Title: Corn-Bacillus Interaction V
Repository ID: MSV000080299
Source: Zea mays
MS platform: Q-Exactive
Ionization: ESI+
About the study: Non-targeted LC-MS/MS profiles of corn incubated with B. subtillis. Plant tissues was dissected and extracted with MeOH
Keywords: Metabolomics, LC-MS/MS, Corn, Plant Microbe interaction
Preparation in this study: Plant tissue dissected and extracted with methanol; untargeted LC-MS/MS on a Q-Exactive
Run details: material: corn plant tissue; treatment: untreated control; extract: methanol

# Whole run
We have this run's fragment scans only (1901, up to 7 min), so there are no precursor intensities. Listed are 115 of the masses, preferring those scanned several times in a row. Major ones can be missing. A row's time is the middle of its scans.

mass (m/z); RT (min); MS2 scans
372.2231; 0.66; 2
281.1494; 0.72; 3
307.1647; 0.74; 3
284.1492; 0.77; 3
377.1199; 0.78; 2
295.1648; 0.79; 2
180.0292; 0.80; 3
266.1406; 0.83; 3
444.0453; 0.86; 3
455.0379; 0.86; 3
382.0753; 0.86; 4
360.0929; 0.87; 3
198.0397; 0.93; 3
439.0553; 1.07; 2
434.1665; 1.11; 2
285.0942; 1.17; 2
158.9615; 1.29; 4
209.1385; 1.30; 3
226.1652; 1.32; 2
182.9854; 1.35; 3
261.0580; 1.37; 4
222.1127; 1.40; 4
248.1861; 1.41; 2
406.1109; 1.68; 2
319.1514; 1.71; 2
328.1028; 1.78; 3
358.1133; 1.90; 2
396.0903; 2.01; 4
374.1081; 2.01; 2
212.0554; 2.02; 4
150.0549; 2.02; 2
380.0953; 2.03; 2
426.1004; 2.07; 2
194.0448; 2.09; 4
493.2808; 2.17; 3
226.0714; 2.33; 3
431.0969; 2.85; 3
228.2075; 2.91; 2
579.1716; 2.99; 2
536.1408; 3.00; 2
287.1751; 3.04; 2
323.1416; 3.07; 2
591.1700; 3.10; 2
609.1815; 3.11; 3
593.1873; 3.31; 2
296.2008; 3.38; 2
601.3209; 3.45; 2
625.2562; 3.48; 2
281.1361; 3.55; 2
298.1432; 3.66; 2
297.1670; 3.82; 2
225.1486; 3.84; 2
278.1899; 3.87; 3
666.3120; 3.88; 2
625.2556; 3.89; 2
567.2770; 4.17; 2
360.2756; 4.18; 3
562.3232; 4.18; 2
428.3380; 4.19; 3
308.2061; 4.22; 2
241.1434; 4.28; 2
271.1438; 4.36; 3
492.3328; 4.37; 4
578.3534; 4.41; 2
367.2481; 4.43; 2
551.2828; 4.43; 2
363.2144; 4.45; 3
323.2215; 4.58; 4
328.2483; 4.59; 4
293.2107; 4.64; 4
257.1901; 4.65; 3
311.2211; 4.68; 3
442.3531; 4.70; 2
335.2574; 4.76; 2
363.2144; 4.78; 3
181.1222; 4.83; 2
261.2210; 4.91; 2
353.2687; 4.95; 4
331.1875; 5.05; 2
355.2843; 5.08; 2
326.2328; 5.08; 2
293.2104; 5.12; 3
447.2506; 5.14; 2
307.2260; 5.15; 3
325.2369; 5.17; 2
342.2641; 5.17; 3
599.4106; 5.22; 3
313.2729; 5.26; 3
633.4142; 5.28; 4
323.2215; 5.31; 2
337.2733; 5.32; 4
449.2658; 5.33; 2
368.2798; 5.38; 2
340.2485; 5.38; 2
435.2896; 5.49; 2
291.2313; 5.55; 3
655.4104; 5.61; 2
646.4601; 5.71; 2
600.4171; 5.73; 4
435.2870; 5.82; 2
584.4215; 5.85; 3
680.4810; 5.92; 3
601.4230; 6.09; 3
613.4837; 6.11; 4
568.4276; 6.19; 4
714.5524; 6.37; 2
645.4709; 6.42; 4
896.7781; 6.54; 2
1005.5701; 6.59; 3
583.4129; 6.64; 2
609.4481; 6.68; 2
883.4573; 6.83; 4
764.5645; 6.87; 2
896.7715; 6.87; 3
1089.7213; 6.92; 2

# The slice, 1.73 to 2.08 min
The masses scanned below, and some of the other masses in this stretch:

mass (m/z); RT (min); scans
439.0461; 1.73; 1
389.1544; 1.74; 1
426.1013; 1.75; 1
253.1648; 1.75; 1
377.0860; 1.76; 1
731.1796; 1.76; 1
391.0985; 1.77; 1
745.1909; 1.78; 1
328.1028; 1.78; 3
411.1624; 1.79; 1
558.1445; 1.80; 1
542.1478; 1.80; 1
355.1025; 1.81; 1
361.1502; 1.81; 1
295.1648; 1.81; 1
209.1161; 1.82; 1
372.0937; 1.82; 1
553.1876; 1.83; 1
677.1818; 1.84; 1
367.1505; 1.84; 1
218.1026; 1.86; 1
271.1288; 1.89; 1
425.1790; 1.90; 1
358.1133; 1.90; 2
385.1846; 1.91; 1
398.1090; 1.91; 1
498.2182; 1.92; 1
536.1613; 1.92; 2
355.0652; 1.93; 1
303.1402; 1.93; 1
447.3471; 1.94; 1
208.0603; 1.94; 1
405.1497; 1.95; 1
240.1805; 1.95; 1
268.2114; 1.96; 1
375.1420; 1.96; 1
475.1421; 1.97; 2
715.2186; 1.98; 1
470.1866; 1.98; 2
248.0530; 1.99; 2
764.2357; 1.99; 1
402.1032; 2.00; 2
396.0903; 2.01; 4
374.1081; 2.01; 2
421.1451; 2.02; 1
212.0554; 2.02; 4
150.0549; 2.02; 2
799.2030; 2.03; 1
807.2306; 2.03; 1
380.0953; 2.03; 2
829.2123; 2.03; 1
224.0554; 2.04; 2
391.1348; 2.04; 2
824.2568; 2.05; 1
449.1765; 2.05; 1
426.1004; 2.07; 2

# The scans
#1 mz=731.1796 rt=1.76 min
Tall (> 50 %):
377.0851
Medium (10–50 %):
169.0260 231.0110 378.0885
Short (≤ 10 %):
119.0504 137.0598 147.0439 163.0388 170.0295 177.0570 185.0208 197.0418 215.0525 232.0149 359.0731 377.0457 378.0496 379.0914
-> Ion formula C32H36NaO18+; adduct and structure open.
Peak formulas, by exact mass: 147.0439 C9H7O2+; 169.0260 C9H6NaO2+; 215.0525 C7H12NaO6+; 231.0110 C6H8NaO8+

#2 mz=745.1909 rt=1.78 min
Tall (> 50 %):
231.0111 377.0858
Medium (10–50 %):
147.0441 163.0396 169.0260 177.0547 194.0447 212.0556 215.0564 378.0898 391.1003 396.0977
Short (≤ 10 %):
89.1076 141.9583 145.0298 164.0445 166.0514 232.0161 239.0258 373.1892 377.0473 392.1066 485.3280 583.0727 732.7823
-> Likely formula C33H38O18 ([M+Na]+, ion C33H38NaO18+). A better scan would help confirm this.
Peak formulas, by exact mass: 147.0441 C9H7O2+; 163.0396 C9H7O3+; 169.0260 C9H6NaO2+; 177.0547 C10H9O3+; 231.0111 C6H8NaO8+; 377.0473 C15H14NaO10+

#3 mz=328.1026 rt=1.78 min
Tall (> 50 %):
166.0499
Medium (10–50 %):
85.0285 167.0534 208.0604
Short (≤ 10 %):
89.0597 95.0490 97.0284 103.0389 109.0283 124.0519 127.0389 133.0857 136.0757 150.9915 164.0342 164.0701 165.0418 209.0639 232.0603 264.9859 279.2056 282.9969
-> Likely formula C14H17NO8 ([M+H]+, ion C14H18NO8+).
Peak formulas, by exact mass: 85.0285 C4H5O2+; 97.0284 C5H5O2+; 166.0499 C8H8NO3+ (C6H10O5 lost); 208.0604 C10H10NO4+ (C4H8O4 lost)
Ranked candidates for C14H17NO8 [M+H]+: COc1ccc2c(c1)oc(=O)n2C1OC(CO)C(O)C(O)C1O, p=28%; COc1ccc(N2C(=O)OC3C(O)C(O)C(CO)OC32)c(O)c1, p=17%; not listed, p=55%

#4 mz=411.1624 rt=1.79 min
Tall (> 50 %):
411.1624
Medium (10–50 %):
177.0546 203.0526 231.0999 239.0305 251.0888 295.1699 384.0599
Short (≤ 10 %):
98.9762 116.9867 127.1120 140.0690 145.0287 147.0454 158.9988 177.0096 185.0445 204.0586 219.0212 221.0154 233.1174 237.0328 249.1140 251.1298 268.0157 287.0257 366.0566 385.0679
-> Likely formula C18H28O9 ([M+Na]+, ion C18H28NaO9+).
Peak formulas, by exact mass: 127.1120 C8H15O+; 145.0287 C9H5O2+; 177.0546 C10H9O3+; 185.0445 C8H9O5+; 203.0526 C6H12NaO6+; 231.0999 C12H16NaO3+ (C6H12O6 lost); 233.1174 C14H17O3+; 251.0888 C11H16NaO5+ (C7H12O4 lost); 411.1624 precursor
Ranked candidates for C18H28O9 [M+Na]+: CC=CC(CC1C(=O)CCC1CC(=O)O)OC1OC(CO)C(O)C(O)C1O, p=8%; beta-Glucopyranosyl-11-hydroxyjasmonic acid, CC(C=CCC1C(=O)CCC1CC(=O)O)OC1OC(CO)C(O)C(O)C1O, p=4%; not listed, p=88%

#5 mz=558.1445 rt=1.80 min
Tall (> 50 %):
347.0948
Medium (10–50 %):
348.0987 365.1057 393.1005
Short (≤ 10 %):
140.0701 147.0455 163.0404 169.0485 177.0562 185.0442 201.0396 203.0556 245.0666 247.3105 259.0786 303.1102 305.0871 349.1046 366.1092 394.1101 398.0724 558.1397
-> Likely formula C21H29NO15 ([M+Na]+, ion C21H29NNaO15+).
Peak formulas, by exact mass: 203.0556 C8H11O6+; 259.0786 C9H16NaO7+; 347.0948 C12H20NaO10+; 558.1397 precursor
Ranked candidates for C21H29NO15 [M+Na]+: COc1ccc2c(c1)OC(OC1OC(COC3OC(CO)C(O)C(O)C3O)C(O)C(O)C1O)C(=O)N2O (in silico), p=7%; COc1ccc2c(c1)OC(OC1OC(CO)C(OC3OC(CO)C(O)C(O)C3O)C(O)C1O)C(=O)N2O (in silico), p=5%; not listed, p=88%

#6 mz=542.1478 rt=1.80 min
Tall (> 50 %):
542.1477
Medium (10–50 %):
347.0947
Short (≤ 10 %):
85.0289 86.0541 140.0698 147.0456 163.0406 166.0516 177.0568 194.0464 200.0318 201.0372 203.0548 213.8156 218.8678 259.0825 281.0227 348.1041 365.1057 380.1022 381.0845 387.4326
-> Likely formula C21H29NO14 ([M+Na]+, ion C21H29NNaO14+).
Peak formulas, by exact mass: 140.0698 C7H10NO2+; 200.0318 C9H7NNaO3+; 203.0548 C8H11O6+; 259.0825 C11H15O7+; 347.0947 C12H20NaO10+ (C9H9NO4 lost); 348.1041 C15H19NNaO7+ (C6H10O7 lost); 380.1022 C10H22NO14+ (C11H7Na lost); 542.1477 precursor
Ranked candidates for C21H29NO14 [M+Na]+: COc1ccc2c(c1)OC(OC1OC(COC3OC(CO)C(O)C(O)C3O)C(O)C(O)C1O)C(=O)N2 (in silico), p=15%; O=C1C(COC2OC(COC3OC(CO)C(O)C(O)C3O)C(O)C(O)C2O)Oc2ccccc2N1O (in silico), p=3%; not listed, p=82%

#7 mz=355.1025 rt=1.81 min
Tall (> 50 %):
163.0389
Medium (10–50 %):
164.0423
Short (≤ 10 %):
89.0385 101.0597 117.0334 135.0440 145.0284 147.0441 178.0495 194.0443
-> Neutral formula C16H18O9 ([M+H]+); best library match Chlorogenic Acid, SMILES O=C(C=Cc1ccc(O)c(O)c1)OC1CC(O)(C(=O)O)CC(O)C1O. Alternative with the same formula: Cryptochlorogenic acid (O=C(C=Cc1ccc(O)c(O)c1)OC1C(O)CC(O)(C(=O)O)CC1O). Compound class: Organic oxygen compounds / Organooxygen compounds.
Peak formulas, by exact mass: 89.0385 C7H5+; 117.0334 C8H5O+; 135.0440 C8H7O2+; 145.0284 C9H5O2+; 163.0389 C9H7O3+ (C7H12O6 lost)

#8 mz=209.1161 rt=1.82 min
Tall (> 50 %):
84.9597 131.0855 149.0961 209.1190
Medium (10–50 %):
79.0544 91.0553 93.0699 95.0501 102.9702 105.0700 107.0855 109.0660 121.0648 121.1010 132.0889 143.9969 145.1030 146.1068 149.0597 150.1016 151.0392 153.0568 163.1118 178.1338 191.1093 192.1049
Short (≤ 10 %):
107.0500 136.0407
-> Precursor loses CH2O2 to 163.1118, C2H4O2 to 149.0961. Small ions: 131.0855 C10H11+, 107.0855 C8H11+, 107.0500 C7H7O+, 105.0700 C8H9+, 93.0699 C7H9+, 79.0544 C6H7+. Formula: undetermined. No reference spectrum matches.

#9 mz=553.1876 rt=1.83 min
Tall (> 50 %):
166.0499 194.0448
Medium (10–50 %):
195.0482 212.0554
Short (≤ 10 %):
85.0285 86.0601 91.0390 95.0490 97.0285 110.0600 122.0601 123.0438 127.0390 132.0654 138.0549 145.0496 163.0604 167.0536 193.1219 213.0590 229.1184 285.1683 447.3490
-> Elutes with scan 5, and together they fit one molecule, C21H29NO15, as [M+Na]+ there and [M+NH4]+ here. Tentatively DIBOA dihexose, COc1ccc2c(c1)OC(OC1OC(CO)C(O)C(OC3OC(CO)C(O)C(O)C3O)C1O)C(=O)N2O or a related isomer (C21H29NO15, [M+NH4]+). Likely class: Benzoxazines.
Peak formulas, by exact mass: 85.0285 C4H5O2+; 132.0654 C5H10NO3+; 138.0549 C7H8NO2+; 145.0496 C6H9O4+; 166.0499 C8H8NO3+; 194.0448 C9H8NO4+; 212.0554 C9H10NO5+
Ranked candidates for C21H29NO15 [M+NH4]+: DIBOA dihexose, COc1ccc2c(c1)OC(OC1OC(CO)C(O)C(OC3OC(CO)C(O)C(O)C3O)C1O)C(=O)N2O, p=26%; COc1ccc2c(c1)OC(OC1OC(CO)C(O)C(O)C1O)C(=O)N2OC1OC(CO)C(O)C(O)C1O, p=13%; COc1ccc2c(c1)OC(OC1OC(COC3OC(CO)C(O)C(O)C3O)C(O)C(O)C1O)C(=O)N2O (in silico), p=5%; COc1ccc2c(c1)OC(OC1OC(CO)C(OC3OC(CO)C(O)C(O)C3O)C(O)C1O)C(=O)N2O (in silico), p=3%; DIMBOA + O-Hex-Hex, COc1ccc2c(c1)OC(OC1OC(CO)C(O)C(O)C1OC1OC(CO)C(O)C(O)C1O)C(=O)N2O (in silico), p=3%; not listed, p=50%

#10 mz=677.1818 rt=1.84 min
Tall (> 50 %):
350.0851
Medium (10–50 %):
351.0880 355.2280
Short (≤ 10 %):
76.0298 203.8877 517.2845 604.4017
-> Elutes with scan 3, and together they fit one molecule, C14H17NO8, as [M+H]+ there and [2M+Na]+ here. That would make the ion C28H34N2NaO16+.
Peak formulas, by exact mass: 355.2280 C23H31O3+

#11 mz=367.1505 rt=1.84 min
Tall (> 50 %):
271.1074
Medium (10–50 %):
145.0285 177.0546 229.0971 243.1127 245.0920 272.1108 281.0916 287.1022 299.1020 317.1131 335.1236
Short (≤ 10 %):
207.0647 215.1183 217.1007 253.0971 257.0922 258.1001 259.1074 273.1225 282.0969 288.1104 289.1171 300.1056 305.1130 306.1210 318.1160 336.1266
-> Likely formula C17H22N2O7 ([M+H]+, ion C17H23N2O7+).
Peak formulas, by exact mass: 145.0285 C9H5O2+; 177.0546 C10H9O3+ (C7H14N2O4 lost); 207.0647 C11H11O4+ (C6H12N2O3 lost); 229.0971 C13H13N2O2+ (C4H10O5 lost); 243.1127 C14H15N2O2+ (C3H8O5 lost); 245.0920 C13H13N2O3+ (C4H10O4 lost); 257.0922 C14H13N2O3+; 259.1074 C14H15N2O3+ (C3H8O4 lost); 271.1074 C15H15N2O3+; 281.0916 C16H13N2O3+; 287.1022 C15H15N2O4+; 289.1171 C15H17N2O4+ (C2H6O3 lost); 299.1020 C16H15N2O4+; 305.1130 C15H17N2O5+ (C2H6O2 lost); 317.1131 C16H17N2O5+; 335.1236 C16H19N2O6+ (CH4O lost)

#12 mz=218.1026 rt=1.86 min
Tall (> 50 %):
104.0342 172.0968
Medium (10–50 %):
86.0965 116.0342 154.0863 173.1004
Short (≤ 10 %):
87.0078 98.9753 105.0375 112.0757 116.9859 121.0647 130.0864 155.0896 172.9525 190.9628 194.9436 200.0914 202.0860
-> Likely formula C9H15NO5 ([M+H]+, ion C9H16NO5+).
Peak formulas, by exact mass: 86.0965 C5H12N+ (C4H4O5 lost); 104.0342 C3H6NO3+ (C6H10O2 lost); 112.0757 C6H10NO+ (C3H6O4 lost); 116.0342 C4H6NO3+ (C5H10O2 lost); 154.0863 C8H12NO2+ (CH2O2 + H2O lost); 172.0968 C8H14NO3+ (CH2O2 lost)

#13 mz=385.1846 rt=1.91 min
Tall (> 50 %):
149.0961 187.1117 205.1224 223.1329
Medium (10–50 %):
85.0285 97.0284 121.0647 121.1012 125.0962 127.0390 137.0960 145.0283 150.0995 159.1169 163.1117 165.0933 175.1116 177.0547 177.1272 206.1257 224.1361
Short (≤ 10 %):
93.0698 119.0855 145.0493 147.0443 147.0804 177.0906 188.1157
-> Likely formula C19H28O8 ([M+H]+, ion C19H29O8+).
Peak formulas, by exact mass: 85.0285 C4H5O2+; 93.0698 C7H9+; 97.0284 C5H5O2+; 119.0855 C9H11+; 121.0647 C8H9O+; 125.0962 C8H13O+; 127.0390 C6H7O3+; 137.0960 C9H13O+; 145.0283 C9H5O2+; 145.0493 C6H9O4+; 147.0443 C9H7O2+; 147.0804 C10H11O+; 149.0961 C10H13O+; 159.1169 C12H15+; 163.1117 C11H15O+; 175.1116 C12H15O+; 177.0547 C10H9O3+; 177.0906 C11H13O2+; 177.1272 C12H17O+; 187.1117 C13H15O+ (C6H14O7 lost); 205.1224 C13H17O2+ (C6H12O6 lost); 223.1329 C13H19O3+ (C6H10O5 lost)

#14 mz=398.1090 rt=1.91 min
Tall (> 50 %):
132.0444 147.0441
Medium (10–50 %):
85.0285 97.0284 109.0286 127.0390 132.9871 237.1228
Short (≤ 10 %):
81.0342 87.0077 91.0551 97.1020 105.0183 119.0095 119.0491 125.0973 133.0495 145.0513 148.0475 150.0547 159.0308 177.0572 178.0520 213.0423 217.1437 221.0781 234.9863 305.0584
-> Likely formula C17H19NO10 ([M+H]+, ion C17H20NO10+). Likely class: Organooxygen compounds. A better scan would help confirm this.
Peak formulas, by exact mass: 81.0342 C5H5O+; 85.0285 C4H5O2+; 87.0077 C3H3O3+; 97.0284 C5H5O2+; 105.0183 C3H5O4+; 109.0286 C6H5O2+; 119.0491 C8H7O+; 127.0390 C6H7O3+; 132.0444 C8H6NO+; 147.0441 C9H7O2+; 150.0547 C8H8NO2+
Ranked candidates for C17H19NO10 [M+H]+: O=C(O)CC(=O)OCC1OC(OC2C(O)=Nc3ccccc32)C(O)C(O)C1O (in silico), p=16%; not listed, p=84%

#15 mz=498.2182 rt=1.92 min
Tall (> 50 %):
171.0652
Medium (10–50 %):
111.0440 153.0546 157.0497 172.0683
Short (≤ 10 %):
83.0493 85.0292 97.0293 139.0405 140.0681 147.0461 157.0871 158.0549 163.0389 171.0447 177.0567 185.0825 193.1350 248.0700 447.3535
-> Likely formula C20H32O13 ([M+NH4]+, ion C20H36NO13+).
Peak formulas, by exact mass: 83.0493 C5H7O+; 111.0440 C6H7O2+; 153.0546 C8H9O3+; 157.0497 C7H9O4+; 163.0389 C9H7O3+; 171.0652 C8H11O4+

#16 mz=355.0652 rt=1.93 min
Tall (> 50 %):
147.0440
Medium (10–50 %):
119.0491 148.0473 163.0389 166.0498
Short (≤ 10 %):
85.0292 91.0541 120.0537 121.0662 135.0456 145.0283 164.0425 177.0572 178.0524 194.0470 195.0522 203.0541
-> Likely formula C15H14O10 ([M+H]+, ion C15H15O10+).
Peak formulas, by exact mass: 91.0541 C7H7+; 119.0491 C8H7O+; 145.0283 C9H5O2+; 147.0440 C9H7O2+; 163.0389 C9H7O3+ (C6H8O7 lost)
Ranked candidates for C15H14O10 [M+H]+: O=C(O)CC(O)(C(=O)O)C(OC(=O)C=Cc1ccc(O)cc1)C(=O)O, p=48%; not listed, p=52%

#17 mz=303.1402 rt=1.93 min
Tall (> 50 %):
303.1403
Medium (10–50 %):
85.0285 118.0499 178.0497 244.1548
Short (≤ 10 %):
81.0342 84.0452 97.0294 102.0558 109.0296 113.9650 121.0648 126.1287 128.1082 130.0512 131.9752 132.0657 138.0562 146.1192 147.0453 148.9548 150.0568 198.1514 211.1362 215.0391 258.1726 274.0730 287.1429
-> Small ions: 126.1287 C8H16N+, 102.0558 C4H8NO2+, 97.0294 C5H5O2+, 85.0285 C4H5O2+, 84.0452 C4H6NO+, 81.0342 C5H5O+. Possible markers: 84.0452 (glutamate or glutamine fragment). Formula: undetermined. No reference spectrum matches.

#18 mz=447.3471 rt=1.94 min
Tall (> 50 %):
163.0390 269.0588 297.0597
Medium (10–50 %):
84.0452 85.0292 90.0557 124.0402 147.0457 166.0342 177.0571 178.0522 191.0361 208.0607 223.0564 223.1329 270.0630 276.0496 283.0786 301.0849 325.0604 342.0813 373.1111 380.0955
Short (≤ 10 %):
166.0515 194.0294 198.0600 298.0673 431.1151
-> Ion formula probably C28H47O4+. A better scan would help confirm this. Some main peaks are unassigned, so the spectrum may be mixed.

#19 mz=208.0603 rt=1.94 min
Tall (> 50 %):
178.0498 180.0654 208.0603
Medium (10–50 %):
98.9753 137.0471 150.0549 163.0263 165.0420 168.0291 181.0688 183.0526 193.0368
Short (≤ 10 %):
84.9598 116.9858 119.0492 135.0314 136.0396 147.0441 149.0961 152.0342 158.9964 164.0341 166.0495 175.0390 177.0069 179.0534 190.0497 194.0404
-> Ion formula C10H10NO4+; adduct and structure open.
Peak formulas, by exact mass: 119.0492 C8H7O+ (C2H3NO3 lost); 137.0471 C7H7NO2+•; 147.0441 C9H7O2+ (CH3NO2 lost); 150.0549 C8H8NO2+ (C2H2O2 lost); 152.0342 C7H6NO3+ (C3H4O lost); 163.0263 C8H5NO3+•; 164.0341 C8H6NO3+ (C2H4O lost); 165.0420 C8H7NO3+•; 166.0495 C8H8NO3+ (C2H2O lost); 168.0291 C7H6NO4+ (C3H4 lost); 178.0498 C9H8NO3+ (CH2O lost); 180.0654 C9H10NO3+ (CO lost); 183.0526 C8H9NO4+•; 190.0497 C10H8NO3+ (H2O lost); 193.0368 C9H7NO4+•; 208.0603 precursor

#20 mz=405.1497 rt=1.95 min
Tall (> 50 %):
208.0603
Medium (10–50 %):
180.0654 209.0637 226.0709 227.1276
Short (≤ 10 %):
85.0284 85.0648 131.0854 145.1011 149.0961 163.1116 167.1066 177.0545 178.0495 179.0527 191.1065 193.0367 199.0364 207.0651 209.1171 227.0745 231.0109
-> Ion formula probably C16H25N2O10+.
Peak formulas, by exact mass: 85.0648 C5H9O+; 178.0495 C9H8NO3+; 180.0654 C9H10NO3+; 191.1065 C12H15O2+; 208.0603 C10H10NO4+ (C6H15NO6 lost); 209.1171 C12H17O3+ (C4H8N2O7 lost); 226.0709 C10H12NO5+ (C6H13NO5 lost); 227.1276 C12H19O4+ (C4H6N2O6 lost)
Ranked candidates for C16H21NO10 [M+NH4]+: COc1ccc2c(c1OC)OC(OC1OC(CO)C(O)C(O)C1O)C(=O)N2, p=38%; CON1C(=O)C(OC2OC(CO)C(O)C(O)C2O)Oc2cc(CO)ccc21, p=5%; not listed, p=57%

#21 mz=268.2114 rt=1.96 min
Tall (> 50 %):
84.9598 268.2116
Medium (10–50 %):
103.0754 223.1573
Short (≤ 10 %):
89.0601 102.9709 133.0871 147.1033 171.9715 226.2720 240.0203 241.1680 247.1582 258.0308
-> Ion formula probably C12H30NO5+. A better scan would help confirm this.

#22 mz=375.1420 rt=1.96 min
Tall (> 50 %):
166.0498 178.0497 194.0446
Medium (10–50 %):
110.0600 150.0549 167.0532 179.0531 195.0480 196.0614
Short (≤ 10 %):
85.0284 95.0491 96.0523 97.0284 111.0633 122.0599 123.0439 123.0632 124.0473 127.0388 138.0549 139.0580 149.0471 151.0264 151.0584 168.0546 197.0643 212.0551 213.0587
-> Likely formula C15H19NO9 ([M+NH4]+, ion C15H23N2O9+).
Peak formulas, by exact mass: 85.0284 C4H5O2+; 95.0491 C6H7O+; 110.0600 C6H8NO+; 122.0599 C7H8NO+; 123.0439 C7H7O2+; 138.0549 C7H8NO2+; 150.0549 C8H8NO2+; 166.0498 C8H8NO3+; 178.0497 C9H8NO3+ (C6H15NO6 lost); 194.0446 C9H8NO4+ (C6H15NO5 lost); 196.0614 C9H10NO4+ (C6H13NO5 lost); 212.0551 C9H10NO5+ (C6H13NO4 lost)
Ranked candidates for C15H19NO9 [M+NH4]+: HMBOA + O-Hex, COc1ccc2c(c1)OC(OC1OC(CO)C(O)C(O)C1O)C(=O)N2, p=40%; COc1ccc2c(c1)OC(C1OC(CO)C(O)C(O)C1O)C(=O)N2O, p=3%; not listed, p=57%

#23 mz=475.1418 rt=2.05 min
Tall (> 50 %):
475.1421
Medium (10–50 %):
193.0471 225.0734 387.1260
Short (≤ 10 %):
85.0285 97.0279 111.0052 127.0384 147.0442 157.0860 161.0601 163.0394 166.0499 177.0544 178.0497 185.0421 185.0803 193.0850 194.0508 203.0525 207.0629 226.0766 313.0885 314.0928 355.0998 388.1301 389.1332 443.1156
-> Likely formula C18H28O13 ([M+Na]+, ion C18H28NaO13+).
Peak formulas, by exact mass: 85.0285 C4H5O2+; 111.0052 C3H4NaO3+; 185.0421 C6H10NaO5+; 193.0471 C8H10NaO4+; 203.0525 C6H12NaO6+; 207.0629 C9H12NaO4+; 225.0734 C9H14NaO5+; 313.0885 C12H18NaO8+ (C6H10O5 lost); 387.1260 C15H24NaO10+ (C3H4O3 lost); 475.1421 precursor

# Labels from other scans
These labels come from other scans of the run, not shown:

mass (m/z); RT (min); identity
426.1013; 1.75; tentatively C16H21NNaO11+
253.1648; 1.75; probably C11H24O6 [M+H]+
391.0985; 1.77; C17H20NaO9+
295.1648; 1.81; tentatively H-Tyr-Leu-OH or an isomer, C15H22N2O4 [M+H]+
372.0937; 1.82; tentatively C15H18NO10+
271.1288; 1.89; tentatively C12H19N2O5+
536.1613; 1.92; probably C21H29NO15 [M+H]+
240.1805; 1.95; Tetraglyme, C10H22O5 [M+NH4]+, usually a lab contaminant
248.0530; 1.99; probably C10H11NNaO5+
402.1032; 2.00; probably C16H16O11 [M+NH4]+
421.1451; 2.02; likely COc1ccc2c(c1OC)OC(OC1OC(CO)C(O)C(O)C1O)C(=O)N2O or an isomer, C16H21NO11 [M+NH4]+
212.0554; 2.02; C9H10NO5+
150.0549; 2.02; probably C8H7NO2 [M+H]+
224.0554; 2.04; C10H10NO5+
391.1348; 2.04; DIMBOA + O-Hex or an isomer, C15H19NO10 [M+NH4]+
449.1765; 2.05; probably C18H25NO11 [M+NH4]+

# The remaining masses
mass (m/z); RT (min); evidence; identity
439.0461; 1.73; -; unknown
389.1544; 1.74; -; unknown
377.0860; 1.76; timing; probably [M+Na]+ of the molecule that gives 355.1025 (putatively Chlorogenic Acid or an isomer)
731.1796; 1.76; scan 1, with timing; probably [2M+Na]+ of the molecule that gives 355.1025 (putatively Chlorogenic Acid or an isomer)
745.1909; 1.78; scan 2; probably C33H38O18 [M+Na]+
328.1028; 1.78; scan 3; probably C14H17NO8 [M+H]+
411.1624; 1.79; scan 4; probably C18H28O9 [M+Na]+
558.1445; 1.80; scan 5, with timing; probably [M+Na]+ of the molecule that gives 553.1876 (tentatively DIBOA dihexose or an isomer)
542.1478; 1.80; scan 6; probably C21H29NO14 [M+Na]+
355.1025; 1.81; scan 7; putatively Chlorogenic Acid or an isomer, C16H18O9 [M+H]+
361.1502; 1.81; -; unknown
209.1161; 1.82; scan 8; unknown
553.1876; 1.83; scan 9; tentatively DIBOA dihexose or an isomer, C21H29NO15 [M+NH4]+
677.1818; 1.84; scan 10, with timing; probably [2M+Na]+ of the molecule that gives 328.1028 (C14H17NO8)
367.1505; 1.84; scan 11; probably C17H22N2O7 [M+H]+
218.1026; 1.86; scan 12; probably C9H15NO5 [M+H]+
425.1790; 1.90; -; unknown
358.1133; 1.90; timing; probably [M+H]+ of the molecule that gives 375.1420 (C15H19NO9)
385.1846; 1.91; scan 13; probably C19H28O8 [M+H]+
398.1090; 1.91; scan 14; probably C17H19NO10 [M+H]+
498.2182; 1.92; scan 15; probably C20H32O13 [M+NH4]+
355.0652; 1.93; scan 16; probably C15H14O10 [M+H]+
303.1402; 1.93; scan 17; unknown
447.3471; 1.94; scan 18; tentatively C28H47O4+ (the spectrum may be mixed)
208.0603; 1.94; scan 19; C10H10NO4+
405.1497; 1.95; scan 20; tentatively C16H25N2O10+
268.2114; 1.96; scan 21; tentatively C12H30NO5+
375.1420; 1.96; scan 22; probably C15H19NO9 [M+NH4]+
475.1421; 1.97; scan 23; probably C18H28O13 [M+Na]+
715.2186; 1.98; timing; probably [2M+H]+ of the molecule that gives 375.1420 (C15H19NO9)
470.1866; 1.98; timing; probably [M+NH4]+ of the molecule that gives 475.1421 (C18H28O13)
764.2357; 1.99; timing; probably [2M+NH4]+ of the molecule that gives 391.1348 (DIMBOA + O-Hex or an isomer)
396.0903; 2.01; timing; probably [M+Na]+ of the molecule that gives 391.1348 (DIMBOA + O-Hex or an isomer)
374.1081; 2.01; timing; probably [M+H]+ of the molecule that gives 391.1348 (DIMBOA + O-Hex or an isomer)
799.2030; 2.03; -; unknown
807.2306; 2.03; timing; probably [2M+H]+ of the molecule that gives 421.1451 (C16H21NO11)
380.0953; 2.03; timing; probably [M+Na]+ of the molecule that gives 375.1420 (C15H19NO9)
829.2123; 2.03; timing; probably [2M+Na]+ of the molecule that gives 421.1451 (C16H21NO11)
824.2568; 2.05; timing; probably [2M+NH4]+ of the molecule that gives 421.1451 (C16H21NO11)
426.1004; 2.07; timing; probably [M+Na]+ of the molecule that gives 421.1451 (C16H21NO11)

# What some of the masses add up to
- At 1.78 min, 2 masses probably come from one molecule, C14H17NO8: 328.1028 [M+H]+ and 677.1818 [2M+Na]+.
- At 1.81 min, 3 masses probably come from one molecule, putatively Chlorogenic Acid or an isomer (C16H18O9): 355.1025 [M+H]+, 377.0860 [M+Na]+ and 731.1796 [2M+Na]+.
- At 1.83 min, 2 masses probably come from one molecule, tentatively DIBOA dihexose or an isomer (C21H29NO15): 553.1876 [M+NH4]+ and 558.1445 [M+Na]+.
- At 1.96 min, 4 masses probably come from one molecule, C15H19NO9: 375.1420 [M+NH4]+, 358.1133 [M+H]+, 380.0953 [M+Na]+ and 715.2186 [2M+H]+.
- At 1.97 min, 2 masses probably come from one molecule, C18H28O13: 475.1421 [M+Na]+ and 470.1866 [M+NH4]+.
- At 2.02 min, 5 masses probably come from one molecule, likely COc1ccc2c(c1OC)OC(OC1OC(CO)C(O)C(O)C1O)C(=O)N2O or an isomer (C16H21NO11): 421.1451 [M+NH4]+, 426.1004 [M+Na]+, 807.2306 [2M+H]+, 829.2123 [2M+Na]+ and 824.2568 [2M+NH4]+.
- At 2.04 min, 4 masses probably come from one molecule, DIMBOA + O-Hex or an isomer (C15H19NO10): 391.1348 [M+NH4]+, 374.1081 [M+H]+, 396.0903 [M+Na]+ and 764.2357 [2M+NH4]+.